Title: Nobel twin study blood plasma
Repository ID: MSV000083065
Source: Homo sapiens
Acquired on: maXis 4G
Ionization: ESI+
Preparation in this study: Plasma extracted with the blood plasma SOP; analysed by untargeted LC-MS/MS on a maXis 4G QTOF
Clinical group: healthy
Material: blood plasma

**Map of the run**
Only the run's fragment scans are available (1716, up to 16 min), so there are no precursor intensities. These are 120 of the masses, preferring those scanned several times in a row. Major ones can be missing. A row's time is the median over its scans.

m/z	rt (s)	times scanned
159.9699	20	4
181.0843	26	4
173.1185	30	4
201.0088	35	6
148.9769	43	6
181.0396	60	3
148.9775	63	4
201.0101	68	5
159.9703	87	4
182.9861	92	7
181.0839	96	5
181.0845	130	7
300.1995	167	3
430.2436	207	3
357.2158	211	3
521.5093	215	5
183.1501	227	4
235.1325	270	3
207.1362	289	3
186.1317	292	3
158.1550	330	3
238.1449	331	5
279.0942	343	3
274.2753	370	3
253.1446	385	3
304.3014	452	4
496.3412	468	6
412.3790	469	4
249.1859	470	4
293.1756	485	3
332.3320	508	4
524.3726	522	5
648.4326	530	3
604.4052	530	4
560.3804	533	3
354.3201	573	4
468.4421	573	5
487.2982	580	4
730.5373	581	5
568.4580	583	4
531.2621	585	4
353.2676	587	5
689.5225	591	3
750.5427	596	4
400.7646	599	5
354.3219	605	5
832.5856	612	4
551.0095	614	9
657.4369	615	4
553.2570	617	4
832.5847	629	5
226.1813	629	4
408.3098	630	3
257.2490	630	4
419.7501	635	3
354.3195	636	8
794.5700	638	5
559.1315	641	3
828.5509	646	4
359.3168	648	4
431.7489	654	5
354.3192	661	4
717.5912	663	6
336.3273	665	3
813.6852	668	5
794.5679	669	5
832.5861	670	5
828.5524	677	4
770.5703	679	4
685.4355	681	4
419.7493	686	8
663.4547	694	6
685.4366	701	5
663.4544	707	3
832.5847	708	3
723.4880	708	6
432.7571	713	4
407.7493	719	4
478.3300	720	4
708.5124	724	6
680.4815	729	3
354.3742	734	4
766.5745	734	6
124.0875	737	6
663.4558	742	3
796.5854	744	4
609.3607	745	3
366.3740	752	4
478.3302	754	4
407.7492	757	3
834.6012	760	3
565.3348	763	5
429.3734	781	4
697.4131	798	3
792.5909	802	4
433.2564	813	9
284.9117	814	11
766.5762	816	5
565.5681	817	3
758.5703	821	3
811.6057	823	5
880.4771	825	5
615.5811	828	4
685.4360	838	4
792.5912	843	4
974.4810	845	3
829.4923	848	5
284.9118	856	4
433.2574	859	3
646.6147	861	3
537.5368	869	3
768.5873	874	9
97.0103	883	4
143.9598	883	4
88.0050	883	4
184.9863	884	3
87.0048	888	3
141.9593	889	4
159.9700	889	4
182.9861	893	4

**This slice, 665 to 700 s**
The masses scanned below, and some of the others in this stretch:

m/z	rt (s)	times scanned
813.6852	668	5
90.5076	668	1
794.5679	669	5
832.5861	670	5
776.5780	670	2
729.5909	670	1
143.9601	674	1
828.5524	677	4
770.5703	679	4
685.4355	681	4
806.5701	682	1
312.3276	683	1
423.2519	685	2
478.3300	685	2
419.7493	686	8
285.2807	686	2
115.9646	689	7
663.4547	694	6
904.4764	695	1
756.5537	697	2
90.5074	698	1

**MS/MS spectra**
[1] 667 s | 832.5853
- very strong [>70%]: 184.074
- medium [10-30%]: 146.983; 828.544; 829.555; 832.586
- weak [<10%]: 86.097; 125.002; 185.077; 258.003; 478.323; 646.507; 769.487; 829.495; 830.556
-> [M+H]+ of PC 40:7, C48H82NO8P.

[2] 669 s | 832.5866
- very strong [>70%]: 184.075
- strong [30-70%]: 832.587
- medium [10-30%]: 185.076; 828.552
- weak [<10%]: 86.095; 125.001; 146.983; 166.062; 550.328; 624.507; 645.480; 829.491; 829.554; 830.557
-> Ion formula C48H83NO8P+; adduct and structure open. This scan alone may not settle the call.

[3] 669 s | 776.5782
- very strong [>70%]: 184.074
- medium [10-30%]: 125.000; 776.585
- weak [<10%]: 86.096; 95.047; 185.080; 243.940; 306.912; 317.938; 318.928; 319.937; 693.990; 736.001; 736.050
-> Ion C42H83NO9P+, likely [M+H]+ of C42H82NO9P; structure open. Class: Glycerophospholipids.

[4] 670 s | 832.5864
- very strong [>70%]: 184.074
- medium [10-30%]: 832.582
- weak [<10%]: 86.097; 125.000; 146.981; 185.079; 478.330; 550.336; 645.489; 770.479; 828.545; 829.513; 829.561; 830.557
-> Ion C48H83NO8P+, likely [M+H]+ of C48H82NO8P; structure open. Class: Glycerophospholipids.

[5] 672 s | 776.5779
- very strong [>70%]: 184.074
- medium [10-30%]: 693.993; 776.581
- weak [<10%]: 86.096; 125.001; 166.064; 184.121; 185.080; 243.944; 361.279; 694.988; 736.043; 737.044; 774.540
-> Ion C42H83NO9P+, likely [M+H]+ of C42H82NO9P; structure open. This scan alone may not settle the call.

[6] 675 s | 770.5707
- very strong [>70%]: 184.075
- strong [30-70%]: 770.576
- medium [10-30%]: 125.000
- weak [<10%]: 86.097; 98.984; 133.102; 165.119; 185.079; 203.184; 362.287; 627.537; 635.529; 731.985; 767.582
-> Ion formula C43H81NO8P+; adduct and structure open. Class: Glycerophospholipids.

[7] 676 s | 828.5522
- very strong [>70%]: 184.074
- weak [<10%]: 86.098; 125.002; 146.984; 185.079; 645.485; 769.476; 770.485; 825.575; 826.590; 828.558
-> Probably PC 40:9, C48H78NO8P, as [M+H]+.

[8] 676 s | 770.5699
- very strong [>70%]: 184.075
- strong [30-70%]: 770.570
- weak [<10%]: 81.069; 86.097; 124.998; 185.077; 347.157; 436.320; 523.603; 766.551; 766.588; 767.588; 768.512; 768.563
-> Tentative composition C43H81NO8P+. This spectrum alone may not be enough to confirm it.

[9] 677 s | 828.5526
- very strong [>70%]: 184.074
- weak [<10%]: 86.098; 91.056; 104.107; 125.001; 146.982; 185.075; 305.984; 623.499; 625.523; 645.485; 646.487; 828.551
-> Probably PC 40:9, C48H78NO8P, as [M+H]+.

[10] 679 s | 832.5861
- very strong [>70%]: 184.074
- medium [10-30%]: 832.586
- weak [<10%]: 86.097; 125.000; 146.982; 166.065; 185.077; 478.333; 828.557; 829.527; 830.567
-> phosphatidylcholine; PC 40:7; C48H82NO8P; [M+H]+.

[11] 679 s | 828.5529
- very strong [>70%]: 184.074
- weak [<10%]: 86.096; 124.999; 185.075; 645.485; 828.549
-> Ion formula C46H80NNaO8P+; adduct and structure open. Class: Glycerophospholipids. Another ion of the same compound would help confirm this.

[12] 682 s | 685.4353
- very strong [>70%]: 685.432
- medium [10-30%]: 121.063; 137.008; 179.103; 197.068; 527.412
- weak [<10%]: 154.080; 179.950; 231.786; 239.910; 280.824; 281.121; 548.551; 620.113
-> Ion formula C42H63NaO4P+; adduct and structure open. Another ion of the same compound would help confirm this.

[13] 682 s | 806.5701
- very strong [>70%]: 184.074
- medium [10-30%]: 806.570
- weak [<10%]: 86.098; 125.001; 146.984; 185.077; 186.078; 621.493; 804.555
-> PC 38:6, C46H80NO8P, [M+H]+; phosphatidylcholine by its class-specific fragments.

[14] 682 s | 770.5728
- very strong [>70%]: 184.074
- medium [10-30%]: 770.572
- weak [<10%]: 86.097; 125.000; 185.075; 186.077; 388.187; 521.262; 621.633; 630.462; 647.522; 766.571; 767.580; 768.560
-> Ion formula C43H81NO8P+; adduct and structure open. Class: Glycerophospholipids.

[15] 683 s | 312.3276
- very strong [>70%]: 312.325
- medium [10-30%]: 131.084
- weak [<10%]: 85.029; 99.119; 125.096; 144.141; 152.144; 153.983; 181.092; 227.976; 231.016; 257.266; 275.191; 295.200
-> Not annotated.

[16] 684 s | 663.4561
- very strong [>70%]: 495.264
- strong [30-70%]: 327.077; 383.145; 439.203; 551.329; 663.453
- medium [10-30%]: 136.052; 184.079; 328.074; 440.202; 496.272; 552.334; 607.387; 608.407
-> Ion formula C42H64O4P+; adduct and structure open. Class: Organic phosphoric acids and derivatives.
Possible structures for C42H63O4P [M+H]+ (probability): Tris(2,4-di-tert-butylphenyl)phosphate, CC(C)(C)c1ccc(OP(=O)(Oc2ccc(C(C)(C)C)cc2C(C)(C)C)Oc2ccc(C(C)(C)C)cc2C(C)(C)C)c(C(C)(C)C)c1 0.15; not listed 0.85

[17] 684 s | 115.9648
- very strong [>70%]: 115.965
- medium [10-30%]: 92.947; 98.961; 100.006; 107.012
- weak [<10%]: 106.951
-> Reads as inorganic or metal-containing ion.

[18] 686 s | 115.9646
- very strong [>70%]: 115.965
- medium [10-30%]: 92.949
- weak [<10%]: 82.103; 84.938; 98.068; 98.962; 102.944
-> Reads as inorganic or metal-containing ion.

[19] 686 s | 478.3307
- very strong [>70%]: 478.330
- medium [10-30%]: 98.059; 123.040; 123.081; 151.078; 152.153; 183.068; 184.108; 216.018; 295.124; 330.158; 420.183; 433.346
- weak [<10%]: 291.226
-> Tentative composition C24H49NO6P+. This scan alone may not settle the call.

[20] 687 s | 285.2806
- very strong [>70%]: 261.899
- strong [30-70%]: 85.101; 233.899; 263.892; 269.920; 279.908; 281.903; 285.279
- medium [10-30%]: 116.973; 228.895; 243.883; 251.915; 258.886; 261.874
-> Ion formula C18H37O2+; adduct and structure open. This scan alone may not settle the call. Some main peaks are unassigned, so the spectrum may be mixed.

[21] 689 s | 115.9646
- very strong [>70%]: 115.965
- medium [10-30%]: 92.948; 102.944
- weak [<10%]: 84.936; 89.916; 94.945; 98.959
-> Reads as inorganic or metal-containing ion.

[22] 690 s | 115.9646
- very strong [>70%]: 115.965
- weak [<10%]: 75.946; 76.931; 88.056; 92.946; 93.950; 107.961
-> Reads as inorganic or metal-containing ion.

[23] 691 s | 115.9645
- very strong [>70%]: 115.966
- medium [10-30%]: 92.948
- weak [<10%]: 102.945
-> Reads as inorganic or metal-containing ion. This scan alone may not settle the call.

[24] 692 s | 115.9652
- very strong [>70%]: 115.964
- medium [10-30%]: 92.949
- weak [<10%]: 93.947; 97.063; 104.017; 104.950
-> Reads as inorganic or metal-containing ion.

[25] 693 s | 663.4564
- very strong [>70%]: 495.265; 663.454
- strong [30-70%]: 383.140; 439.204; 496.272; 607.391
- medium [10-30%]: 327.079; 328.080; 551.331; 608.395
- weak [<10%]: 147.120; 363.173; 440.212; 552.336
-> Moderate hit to Tris(2,4-di-tert-butylphenyl)phosphate, CC(C)(C)c1ccc(OP(=O)(Oc2ccc(C(C)(C)C)cc2C(C)(C)C)Oc2ccc(C(C)(C)C)cc2C(C)(C)C)c(C(C)(C)C)c1; C42H63O4P as [M+H]+. The formula is firmer than the structure.

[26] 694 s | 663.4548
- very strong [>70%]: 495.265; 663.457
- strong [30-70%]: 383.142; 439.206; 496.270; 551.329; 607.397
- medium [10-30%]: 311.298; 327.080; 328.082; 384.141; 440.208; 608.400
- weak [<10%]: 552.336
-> [M+H]+ of C42H63O4P; probably Tris(2,4-di-tert-butylphenyl)phosphate, CC(C)(C)c1ccc(OP(=O)(Oc2ccc(C(C)(C)C)cc2C(C)(C)C)Oc2ccc(C(C)(C)C)cc2C(C)(C)C)c(C(C)(C)C)c1 or a near isomer.

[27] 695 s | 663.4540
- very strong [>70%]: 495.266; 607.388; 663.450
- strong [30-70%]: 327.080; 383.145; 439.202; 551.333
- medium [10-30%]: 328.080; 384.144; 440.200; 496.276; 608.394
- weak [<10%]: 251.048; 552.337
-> Tentatively Tris(2,4-di-tert-butylphenyl)phosphate, CC(C)(C)c1ccc(OP(=O)(Oc2ccc(C(C)(C)C)cc2C(C)(C)C)Oc2ccc(C(C)(C)C)cc2C(C)(C)C)c(C(C)(C)C)c1 (C42H63O4P, [M+H]+).
Possible structures for C42H63O4P [M+H]+ (probability): Tris(2,4-di-tert-butylphenyl)phosphate, CC(C)(C)c1ccc(OP(=O)(Oc2ccc(C(C)(C)C)cc2C(C)(C)C)Oc2ccc(C(C)(C)C)cc2C(C)(C)C)c(C(C)(C)C)c1 0.56; not listed 0.44

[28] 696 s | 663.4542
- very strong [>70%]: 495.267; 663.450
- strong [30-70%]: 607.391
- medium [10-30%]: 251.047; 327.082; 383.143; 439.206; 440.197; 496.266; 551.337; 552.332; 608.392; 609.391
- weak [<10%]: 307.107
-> Mass differences fit C4H8 to 607.391. Tentatively Tris(2,4-di-tert-butylphenyl)phosphate, CC(C)(C)c1ccc(OP(=O)(Oc2ccc(C(C)(C)C)cc2C(C)(C)C)Oc2ccc(C(C)(C)C)cc2C(C)(C)C)c(C(C)(C)C)c1 or a related isomer (C42H63O4P, [M+H]+).

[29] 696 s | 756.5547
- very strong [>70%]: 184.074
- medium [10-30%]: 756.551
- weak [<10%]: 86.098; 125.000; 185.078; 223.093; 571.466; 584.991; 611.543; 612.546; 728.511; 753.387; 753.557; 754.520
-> Fragments are those of a phosphatidylcholine. Mass fits PC 34:3, C42H78NO8P, as [M+H]+.

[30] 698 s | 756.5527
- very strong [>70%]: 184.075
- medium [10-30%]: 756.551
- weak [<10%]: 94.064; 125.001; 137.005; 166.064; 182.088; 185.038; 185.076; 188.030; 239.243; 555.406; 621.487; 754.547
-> PC 34:3, C42H78NO8P, [M+H]+; phosphatidylcholine by its class-specific fragments.

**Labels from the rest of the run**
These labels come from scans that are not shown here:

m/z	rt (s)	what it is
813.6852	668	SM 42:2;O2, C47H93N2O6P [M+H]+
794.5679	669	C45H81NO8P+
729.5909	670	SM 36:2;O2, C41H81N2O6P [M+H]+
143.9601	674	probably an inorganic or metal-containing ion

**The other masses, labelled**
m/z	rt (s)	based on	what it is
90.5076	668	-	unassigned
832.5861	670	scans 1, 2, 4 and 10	PC 40:7, C48H82NO8P [M+H]+
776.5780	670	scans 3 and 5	probably C42H82NO9P [M+H]+
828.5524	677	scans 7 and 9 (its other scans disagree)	likely PC 40:9, C48H78NO8P [M+H]+
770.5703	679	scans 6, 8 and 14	C43H81NO8P+
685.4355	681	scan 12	probably C42H63NaO4P+
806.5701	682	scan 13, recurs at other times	PC 38:6, C46H80NO8P [M+H]+ (perhaps background, or a peak's tail)
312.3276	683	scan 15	unassigned
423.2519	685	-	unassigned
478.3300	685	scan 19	tentatively C24H49NO6P+
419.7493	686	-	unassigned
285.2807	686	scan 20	probably C18H37O2+ (the spectrum may be mixed)
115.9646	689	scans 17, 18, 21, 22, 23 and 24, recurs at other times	probably an inorganic or metal-containing ion (perhaps background, or a peak's tail)
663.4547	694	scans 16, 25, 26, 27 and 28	likely Tris(2,4-di-tert-butylphenyl)phosphate or an isomer, C42H63O4P [M+H]+, usually a lab contaminant
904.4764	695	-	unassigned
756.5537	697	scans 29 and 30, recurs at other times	PC 34:3, C42H78NO8P [M+H]+ (perhaps background, or a peak's tail)
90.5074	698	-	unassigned